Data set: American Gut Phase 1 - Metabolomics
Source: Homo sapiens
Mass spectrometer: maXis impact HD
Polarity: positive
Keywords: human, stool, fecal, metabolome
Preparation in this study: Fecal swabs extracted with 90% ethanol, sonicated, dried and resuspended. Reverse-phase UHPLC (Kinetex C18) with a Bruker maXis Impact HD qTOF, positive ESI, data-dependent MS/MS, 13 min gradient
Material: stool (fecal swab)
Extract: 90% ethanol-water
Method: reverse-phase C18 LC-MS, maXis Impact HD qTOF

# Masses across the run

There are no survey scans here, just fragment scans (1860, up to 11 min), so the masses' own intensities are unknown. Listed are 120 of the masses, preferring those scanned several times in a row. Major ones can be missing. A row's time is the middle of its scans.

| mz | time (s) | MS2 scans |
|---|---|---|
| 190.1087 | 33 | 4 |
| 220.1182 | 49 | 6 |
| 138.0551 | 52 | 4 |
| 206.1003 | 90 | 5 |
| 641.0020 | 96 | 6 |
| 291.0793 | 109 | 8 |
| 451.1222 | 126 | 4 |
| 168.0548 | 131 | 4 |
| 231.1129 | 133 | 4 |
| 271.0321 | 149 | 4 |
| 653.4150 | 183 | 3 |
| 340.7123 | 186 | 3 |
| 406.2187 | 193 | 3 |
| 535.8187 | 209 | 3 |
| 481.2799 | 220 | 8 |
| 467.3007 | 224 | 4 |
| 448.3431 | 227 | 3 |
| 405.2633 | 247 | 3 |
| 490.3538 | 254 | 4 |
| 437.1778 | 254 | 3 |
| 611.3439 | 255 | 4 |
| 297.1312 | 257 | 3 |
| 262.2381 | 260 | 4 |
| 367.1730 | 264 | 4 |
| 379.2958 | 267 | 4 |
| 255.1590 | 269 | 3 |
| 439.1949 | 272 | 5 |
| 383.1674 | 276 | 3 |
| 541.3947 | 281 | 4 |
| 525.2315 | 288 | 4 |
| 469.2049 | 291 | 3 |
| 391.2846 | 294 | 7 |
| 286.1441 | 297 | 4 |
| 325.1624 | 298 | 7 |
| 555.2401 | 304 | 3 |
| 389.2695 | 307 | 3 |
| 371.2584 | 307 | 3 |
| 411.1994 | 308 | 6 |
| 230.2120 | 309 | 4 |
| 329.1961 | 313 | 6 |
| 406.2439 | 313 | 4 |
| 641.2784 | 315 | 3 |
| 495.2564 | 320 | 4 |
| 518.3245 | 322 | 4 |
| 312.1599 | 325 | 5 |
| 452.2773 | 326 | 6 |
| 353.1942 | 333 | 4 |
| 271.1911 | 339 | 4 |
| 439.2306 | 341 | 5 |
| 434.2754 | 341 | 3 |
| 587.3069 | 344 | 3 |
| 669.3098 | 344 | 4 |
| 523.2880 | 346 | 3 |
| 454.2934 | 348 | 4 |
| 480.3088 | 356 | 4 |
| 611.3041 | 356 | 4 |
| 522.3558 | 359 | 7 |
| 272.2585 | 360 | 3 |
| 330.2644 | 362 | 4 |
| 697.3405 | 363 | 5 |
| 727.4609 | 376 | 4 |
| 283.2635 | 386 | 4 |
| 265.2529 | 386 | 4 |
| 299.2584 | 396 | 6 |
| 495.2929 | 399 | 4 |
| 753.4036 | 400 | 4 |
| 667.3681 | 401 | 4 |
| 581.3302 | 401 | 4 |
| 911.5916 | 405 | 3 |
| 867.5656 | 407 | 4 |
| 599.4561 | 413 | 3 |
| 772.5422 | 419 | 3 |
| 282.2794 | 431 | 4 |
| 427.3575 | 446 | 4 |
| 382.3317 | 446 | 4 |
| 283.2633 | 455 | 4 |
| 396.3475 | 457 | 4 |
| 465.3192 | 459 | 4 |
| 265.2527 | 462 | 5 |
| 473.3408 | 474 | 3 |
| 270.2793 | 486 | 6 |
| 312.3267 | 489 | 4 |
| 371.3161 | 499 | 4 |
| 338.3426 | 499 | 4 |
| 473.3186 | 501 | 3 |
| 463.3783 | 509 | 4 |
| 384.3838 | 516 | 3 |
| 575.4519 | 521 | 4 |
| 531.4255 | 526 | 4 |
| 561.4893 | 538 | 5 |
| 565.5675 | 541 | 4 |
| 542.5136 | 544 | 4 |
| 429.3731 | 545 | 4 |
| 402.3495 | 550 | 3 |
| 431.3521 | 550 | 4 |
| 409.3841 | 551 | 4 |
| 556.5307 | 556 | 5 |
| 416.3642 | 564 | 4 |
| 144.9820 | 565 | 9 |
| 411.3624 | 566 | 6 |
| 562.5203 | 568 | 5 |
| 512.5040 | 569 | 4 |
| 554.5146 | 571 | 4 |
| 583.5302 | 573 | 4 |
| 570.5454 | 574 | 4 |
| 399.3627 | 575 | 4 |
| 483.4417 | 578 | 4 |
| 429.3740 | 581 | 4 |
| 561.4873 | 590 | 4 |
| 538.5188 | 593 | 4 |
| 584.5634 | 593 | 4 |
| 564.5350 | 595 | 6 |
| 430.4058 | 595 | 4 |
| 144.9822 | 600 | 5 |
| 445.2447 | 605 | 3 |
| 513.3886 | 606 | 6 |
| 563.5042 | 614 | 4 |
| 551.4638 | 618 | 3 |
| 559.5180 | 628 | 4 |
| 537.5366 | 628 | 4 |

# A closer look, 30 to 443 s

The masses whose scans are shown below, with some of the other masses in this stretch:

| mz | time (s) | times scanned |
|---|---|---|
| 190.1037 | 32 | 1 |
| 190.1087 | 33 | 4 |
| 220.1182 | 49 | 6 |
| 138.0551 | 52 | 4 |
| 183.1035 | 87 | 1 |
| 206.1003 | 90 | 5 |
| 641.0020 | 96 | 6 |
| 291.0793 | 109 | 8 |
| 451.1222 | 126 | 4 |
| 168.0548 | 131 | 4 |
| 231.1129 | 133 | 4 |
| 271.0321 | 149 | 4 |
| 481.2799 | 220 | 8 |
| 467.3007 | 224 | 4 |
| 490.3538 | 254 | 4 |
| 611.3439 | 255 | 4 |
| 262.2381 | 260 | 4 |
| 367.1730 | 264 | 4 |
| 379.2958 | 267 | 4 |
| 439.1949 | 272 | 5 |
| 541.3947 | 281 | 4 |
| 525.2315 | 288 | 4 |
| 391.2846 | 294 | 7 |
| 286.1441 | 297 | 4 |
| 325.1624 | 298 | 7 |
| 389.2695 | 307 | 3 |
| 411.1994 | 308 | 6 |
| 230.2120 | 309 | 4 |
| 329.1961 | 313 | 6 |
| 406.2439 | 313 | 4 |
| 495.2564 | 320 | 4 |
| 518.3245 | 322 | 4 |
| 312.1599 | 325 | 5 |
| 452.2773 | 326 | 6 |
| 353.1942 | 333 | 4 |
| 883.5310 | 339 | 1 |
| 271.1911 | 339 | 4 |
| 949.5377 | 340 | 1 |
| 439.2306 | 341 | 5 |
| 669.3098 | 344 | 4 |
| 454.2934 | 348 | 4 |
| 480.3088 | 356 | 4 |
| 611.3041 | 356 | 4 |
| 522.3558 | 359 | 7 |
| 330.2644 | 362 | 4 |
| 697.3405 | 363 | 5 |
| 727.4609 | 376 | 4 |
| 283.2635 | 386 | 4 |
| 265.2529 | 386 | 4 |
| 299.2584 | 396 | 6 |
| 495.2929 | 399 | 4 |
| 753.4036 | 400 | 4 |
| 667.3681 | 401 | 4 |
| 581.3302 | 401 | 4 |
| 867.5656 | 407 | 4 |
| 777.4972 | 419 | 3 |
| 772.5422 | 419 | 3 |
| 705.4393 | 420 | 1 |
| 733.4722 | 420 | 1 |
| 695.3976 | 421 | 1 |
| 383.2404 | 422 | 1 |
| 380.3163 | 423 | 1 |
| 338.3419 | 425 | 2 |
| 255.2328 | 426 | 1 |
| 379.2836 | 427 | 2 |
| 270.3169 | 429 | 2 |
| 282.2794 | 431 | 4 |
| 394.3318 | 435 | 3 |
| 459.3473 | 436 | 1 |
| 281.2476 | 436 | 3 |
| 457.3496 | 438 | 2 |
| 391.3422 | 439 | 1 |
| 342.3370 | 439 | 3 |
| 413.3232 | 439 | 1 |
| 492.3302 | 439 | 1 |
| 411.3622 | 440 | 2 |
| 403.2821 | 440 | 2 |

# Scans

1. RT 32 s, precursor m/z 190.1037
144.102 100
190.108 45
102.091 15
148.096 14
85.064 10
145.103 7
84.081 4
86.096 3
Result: Unassigned.

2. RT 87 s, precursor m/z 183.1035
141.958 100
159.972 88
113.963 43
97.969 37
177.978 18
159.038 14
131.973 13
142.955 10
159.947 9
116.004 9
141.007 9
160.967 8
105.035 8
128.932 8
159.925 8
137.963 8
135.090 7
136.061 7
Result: Likely inorganic or metal-containing ion. Confidence 0.80.

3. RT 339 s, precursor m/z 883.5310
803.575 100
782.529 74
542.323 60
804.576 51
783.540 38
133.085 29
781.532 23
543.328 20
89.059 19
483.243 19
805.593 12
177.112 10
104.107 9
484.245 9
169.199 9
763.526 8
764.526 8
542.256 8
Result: Mass differences fit SO3 to 803.575. Low-mass fragments fit 104.107 C5H14NO+, 89.059 C4H9O2+. Often a marker: 89.059 (polyethylene glycol unit); isomers are possible.

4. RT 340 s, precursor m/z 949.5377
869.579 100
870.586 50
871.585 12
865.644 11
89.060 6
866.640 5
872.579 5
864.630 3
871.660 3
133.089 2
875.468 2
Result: Mass differences fit SO3 to 869.579. Low-mass fragments fit 89.060 C4H9O2+.

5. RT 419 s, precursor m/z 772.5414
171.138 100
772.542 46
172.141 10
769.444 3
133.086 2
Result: [M+NH4]+ of C38H74O14, probably CCCCCCCC(=O)OCCOCCOCCOCCOCCOCCOCCOCCOCCOCCOCCOC(=O)CCCCCCC. Confidence 0.72. Class: Glycerolipids.
Structure candidates for C38H74O14 [M+NH4]+, most likely first:
- CCCCCCCC(=O)OCCOCCOCCOCCOCCOCCOCCOCCOCCOCCOCCOC(=O)CCCCCCC, p=0.72
- CCCCCCCC(=O)OCCOCCOCCOCCOCCOCCOCCOCCOCCOCCOCCOC(=O)C(CC)CCCC, p=0.06
- CCCCC(CC)C(=O)OCCOCCOCCOCCOCCOCCOCCOCCOCCOCCOCCOC(=O)C(CC)CCCC, p=0.04
- other, p=0.18
Assigned peaks:
- 772.542 precursor
- 171.138 C10H19O2+ (*CCOC(=O)CCCCCCC)

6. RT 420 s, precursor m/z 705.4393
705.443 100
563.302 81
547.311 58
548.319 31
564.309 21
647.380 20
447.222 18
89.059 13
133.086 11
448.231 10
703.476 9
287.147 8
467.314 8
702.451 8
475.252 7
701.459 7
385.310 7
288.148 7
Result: Ion C34H66NaO13+, likely [M+Na]+ of C34H66O13; structure open.

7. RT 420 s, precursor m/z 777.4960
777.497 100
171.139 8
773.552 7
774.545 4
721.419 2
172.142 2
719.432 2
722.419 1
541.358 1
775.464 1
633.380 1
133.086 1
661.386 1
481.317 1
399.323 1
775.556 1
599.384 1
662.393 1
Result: Elutes with scan 5, and together they fit one molecule, C38H74O14, as [M+NH4]+ there and [M+Na]+ here. That would make the ion C38H74NaO14+.

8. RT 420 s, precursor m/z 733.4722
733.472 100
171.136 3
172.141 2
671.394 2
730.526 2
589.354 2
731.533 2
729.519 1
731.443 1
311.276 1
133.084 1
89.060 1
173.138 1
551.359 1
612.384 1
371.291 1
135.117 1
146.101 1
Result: Ion C36H70NaO13+, likely [M+Na]+ of C36H70O13; structure open.

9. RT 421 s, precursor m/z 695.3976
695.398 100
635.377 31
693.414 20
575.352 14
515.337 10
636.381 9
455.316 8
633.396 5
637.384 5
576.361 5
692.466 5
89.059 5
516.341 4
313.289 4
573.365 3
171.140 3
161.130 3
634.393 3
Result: Best ion formula, uncertain: C35H60NaO12+. A better scan would help confirm this.

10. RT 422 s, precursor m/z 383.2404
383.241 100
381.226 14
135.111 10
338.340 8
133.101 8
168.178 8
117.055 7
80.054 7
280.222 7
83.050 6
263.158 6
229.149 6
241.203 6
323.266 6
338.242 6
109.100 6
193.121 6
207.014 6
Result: Ion formula C19H36NaO6+; adduct and structure open. Another ion of the same compound would help confirm this.

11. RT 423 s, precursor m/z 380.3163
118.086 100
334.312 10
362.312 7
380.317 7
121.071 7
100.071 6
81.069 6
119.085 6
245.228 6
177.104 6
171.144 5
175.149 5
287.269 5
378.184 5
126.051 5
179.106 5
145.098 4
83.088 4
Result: A weak lead: FA 18:2 amide of valine, C23H41NO3, [M+H]+. A better scan would help confirm this. Confidence 0.54.
Assigned peaks:
- 380.317 precursor
- 119.085 C9H11+
- 118.086 C5H12NO2+

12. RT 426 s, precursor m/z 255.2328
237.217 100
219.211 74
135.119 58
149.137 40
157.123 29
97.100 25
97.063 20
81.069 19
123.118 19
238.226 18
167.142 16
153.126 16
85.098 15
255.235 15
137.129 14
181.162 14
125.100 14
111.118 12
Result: Ion formula C16H31O2+; adduct and structure open. A better scan would help confirm this. Much of the strong signal is not assigned to this ion.

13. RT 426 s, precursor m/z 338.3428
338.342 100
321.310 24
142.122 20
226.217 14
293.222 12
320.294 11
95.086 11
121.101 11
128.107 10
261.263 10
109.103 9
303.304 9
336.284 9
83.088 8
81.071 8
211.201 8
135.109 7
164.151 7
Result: Ion formula C22H44NO+; adduct and structure open. A better scan would help confirm this.

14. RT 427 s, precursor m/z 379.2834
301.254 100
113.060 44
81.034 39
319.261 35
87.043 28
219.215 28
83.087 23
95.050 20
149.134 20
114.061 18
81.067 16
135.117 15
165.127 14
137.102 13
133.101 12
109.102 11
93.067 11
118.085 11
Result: Ion formula C23H39O4+; adduct and structure open. A better scan would help confirm this.

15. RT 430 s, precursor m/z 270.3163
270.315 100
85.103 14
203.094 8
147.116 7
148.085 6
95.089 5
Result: Ion formula C18H40N+; adduct and structure open. A better scan would help confirm this.

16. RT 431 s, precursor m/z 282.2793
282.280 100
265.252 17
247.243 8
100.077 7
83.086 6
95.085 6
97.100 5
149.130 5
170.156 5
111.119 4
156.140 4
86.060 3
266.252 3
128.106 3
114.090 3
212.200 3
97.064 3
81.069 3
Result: Ion formula C18H36NO+; adduct and structure open. A better scan would help confirm this.

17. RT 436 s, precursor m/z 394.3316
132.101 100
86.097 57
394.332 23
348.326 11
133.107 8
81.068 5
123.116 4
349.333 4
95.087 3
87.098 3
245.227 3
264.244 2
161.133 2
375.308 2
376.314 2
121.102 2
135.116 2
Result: A weak lead: FA 18:2 amide of leucine, C24H43NO3, [M+H]+. Confidence 0.65.
Assigned peaks:
- 394.332 precursor
- 348.326 C23H42NO+
- 132.101 C6H14NO2+
- 86.097 C5H12N+

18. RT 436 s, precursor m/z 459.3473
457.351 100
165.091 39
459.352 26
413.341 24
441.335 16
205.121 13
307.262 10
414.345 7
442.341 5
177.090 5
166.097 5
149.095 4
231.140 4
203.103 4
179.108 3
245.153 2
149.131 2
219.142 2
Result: Ion formula C29H47O4+; adduct and structure open. A better scan would help confirm this.

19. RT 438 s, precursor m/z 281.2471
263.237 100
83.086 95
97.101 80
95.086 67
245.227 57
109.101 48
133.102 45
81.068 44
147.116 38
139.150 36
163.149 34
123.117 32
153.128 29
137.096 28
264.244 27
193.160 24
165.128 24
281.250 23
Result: Ion formula C18H33O2+; adduct and structure open. A better scan would help confirm this. Confidence 0.98.
Assigned peaks:
- 281.250 precursor
- 263.237 C18H31O+
- 245.227 C18H29+
- 165.128 C11H17O+
- 147.116 C11H15+
- 137.096 C9H13O+
- 123.117 C9H15+
- 109.101 C8H13+
- 97.101 C7H13+
- 95.086 C7H11+
- 83.086 C6H11+

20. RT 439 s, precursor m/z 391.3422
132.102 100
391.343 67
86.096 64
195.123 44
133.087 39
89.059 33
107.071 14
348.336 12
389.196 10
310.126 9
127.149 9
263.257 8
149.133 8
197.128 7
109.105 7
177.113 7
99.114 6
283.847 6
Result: Mass differences fit HNCO to 348.336. Low-mass fragments fit 149.133 C11H17+, 132.102 C6H14NO2+, 107.071 C4H11O3+.

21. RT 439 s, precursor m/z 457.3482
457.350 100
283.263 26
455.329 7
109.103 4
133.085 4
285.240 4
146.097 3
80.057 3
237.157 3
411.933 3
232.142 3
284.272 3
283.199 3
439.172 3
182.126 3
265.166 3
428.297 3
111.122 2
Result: Best ion formula, uncertain: C24H50NaO6+. Another ion of the same compound would help confirm this.

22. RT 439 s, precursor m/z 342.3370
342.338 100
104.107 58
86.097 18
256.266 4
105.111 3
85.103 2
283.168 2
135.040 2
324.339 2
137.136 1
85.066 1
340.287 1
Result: Best ion formula, uncertain: C21H44NO2+. A better scan would help confirm this. Confidence 0.86.
Structure candidates for C21H43NO2 [M+H]+, most likely first:
- N-[(2R)-1-hydroxy-3-methylbutan-2-yl]hexadecanamide, CCCCCCCCCCCCCCCC(=O)NC(CO)C(C)C, p=0.10
- N-(1-hydroxypentyl)hexadecanamide, CCCCCCCCCCCCCCCC(=O)NC(O)CCCC, p=0.05
- other, p=0.85
Assigned peaks:
- 342.338 precursor
- 104.107 C5H14NO+
- 86.097 C5H12N+

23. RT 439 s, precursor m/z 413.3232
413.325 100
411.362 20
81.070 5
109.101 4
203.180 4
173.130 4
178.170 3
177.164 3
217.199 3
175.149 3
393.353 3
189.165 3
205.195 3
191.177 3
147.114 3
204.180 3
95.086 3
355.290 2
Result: Best ion formula, uncertain: C22H46NaO5+. Another ion of the same compound would help confirm this.

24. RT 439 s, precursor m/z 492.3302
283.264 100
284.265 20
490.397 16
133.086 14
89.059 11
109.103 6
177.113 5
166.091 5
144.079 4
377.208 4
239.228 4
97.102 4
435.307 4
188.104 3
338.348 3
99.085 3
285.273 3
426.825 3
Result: Best ion formula, uncertain: C28H46NO6+. A better scan would help confirm this. Confidence 0.70.
Assigned peaks:
- 283.264 C18H35O2+

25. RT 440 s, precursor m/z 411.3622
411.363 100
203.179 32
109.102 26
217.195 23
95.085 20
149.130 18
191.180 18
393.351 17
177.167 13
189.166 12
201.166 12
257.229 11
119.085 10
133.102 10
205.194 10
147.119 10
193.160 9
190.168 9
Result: Ion formula C29H47O+; adduct and structure open. A better scan would help confirm this.

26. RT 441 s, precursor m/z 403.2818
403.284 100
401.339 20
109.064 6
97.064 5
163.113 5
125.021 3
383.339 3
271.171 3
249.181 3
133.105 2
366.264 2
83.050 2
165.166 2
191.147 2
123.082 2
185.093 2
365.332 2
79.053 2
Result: Best ion formula, uncertain: C23H40NaO4+. Another ion of the same compound would help confirm this.

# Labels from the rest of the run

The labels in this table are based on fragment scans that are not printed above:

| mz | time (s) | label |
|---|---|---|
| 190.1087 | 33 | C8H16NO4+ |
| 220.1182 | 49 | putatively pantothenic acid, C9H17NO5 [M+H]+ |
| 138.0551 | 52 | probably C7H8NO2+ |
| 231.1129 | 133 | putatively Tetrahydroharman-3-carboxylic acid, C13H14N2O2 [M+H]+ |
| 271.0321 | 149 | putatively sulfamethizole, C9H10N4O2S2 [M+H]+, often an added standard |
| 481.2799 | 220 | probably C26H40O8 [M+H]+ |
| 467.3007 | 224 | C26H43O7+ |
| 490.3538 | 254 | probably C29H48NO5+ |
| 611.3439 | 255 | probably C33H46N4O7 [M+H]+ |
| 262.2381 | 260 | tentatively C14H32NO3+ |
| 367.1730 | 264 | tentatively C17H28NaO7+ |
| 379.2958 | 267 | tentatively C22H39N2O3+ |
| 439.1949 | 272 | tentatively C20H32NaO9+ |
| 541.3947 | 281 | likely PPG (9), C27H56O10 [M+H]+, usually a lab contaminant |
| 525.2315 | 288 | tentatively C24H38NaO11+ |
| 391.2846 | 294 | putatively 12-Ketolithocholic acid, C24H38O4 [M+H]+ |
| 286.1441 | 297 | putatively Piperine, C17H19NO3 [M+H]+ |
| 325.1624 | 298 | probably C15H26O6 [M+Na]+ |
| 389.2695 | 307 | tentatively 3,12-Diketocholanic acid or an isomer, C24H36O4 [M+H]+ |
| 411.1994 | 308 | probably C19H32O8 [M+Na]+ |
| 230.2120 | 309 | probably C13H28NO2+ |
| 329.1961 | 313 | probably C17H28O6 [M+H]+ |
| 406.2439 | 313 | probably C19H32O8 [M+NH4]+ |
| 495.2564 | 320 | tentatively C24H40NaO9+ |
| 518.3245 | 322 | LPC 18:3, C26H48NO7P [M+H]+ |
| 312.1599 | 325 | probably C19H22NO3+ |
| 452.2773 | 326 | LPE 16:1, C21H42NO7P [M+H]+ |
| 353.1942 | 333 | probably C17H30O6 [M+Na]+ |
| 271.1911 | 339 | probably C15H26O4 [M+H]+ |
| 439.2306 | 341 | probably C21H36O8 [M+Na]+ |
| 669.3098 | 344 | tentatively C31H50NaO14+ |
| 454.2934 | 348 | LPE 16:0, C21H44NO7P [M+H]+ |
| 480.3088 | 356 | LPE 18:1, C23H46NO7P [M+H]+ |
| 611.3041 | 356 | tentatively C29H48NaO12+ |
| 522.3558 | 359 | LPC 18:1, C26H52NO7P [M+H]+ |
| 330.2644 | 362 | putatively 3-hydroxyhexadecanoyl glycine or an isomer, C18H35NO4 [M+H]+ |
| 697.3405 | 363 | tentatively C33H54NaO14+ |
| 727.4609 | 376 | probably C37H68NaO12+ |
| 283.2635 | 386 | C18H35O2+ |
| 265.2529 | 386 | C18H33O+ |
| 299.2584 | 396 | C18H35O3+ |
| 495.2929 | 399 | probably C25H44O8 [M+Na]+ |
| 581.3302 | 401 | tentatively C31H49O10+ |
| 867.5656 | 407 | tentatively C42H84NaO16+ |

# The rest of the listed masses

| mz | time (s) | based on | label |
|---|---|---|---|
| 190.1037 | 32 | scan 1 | unlabelled |
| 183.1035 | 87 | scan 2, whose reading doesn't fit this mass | unlabelled |
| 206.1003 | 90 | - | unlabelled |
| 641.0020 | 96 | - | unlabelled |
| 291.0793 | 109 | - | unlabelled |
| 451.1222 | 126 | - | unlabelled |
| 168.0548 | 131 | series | probably a PEG-type polymer or detergent, in a series with steps of C2H4O |
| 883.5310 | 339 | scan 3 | unlabelled |
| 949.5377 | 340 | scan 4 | unlabelled |
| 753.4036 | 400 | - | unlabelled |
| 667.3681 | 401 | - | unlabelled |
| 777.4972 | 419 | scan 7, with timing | probably [M+Na]+ of the molecule that gives 772.5422 (C38H74O14), usually a lab contaminant |
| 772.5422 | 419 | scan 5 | likely CCCCCCCC(=O)OCCOCCOCCOCCOCCOCCOCCOCCOCCOCCOCCOC(=O)CCCCCCC, C38H74O14 [M+NH4]+, usually a lab contaminant |
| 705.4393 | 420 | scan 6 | probably C34H66O13 [M+Na]+ |
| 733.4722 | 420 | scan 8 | probably C36H70O13 [M+Na]+ |
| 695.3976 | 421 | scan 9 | tentatively C35H60NaO12+ |
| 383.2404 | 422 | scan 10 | probably C19H36NaO6+ |
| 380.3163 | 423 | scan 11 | tentatively FA 18:2 amide of valine, C23H41NO3 [M+H]+ |
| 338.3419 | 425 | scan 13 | probably C22H44NO+ |
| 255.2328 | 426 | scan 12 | probably C16H31O2+ (the spectrum may be mixed) |
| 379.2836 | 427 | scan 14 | probably C23H39O4+ |
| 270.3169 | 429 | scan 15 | probably C18H40N+ |
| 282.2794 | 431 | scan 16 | probably C18H36NO+ |
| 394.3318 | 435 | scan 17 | tentatively FA 18:2 amide of leucine, C24H43NO3 [M+H]+ |
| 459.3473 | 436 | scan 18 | probably C29H47O4+ |
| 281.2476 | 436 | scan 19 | probably C18H33O2+ |
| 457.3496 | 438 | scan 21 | tentatively C24H50NaO6+ |
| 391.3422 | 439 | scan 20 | unlabelled |
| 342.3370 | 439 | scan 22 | tentatively C21H44NO2+ |
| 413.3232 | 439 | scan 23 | tentatively C22H46NaO5+ |
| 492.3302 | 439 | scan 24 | tentatively C28H46NO6+ |
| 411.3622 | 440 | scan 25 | probably C29H47O+ |
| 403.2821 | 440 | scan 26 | tentatively C23H40NaO4+ |

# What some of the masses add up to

- At 419 s, 2 masses probably come from one molecule, likely CCCCCCCC(=O)OCCOCCOCCOCCOCCOCCOCCOCCOCCOCCOCCOC(=O)CCCCCCC (C38H74O14), usually a lab contaminant: 772.5422 [M+NH4]+ and 777.4972 [M+Na]+.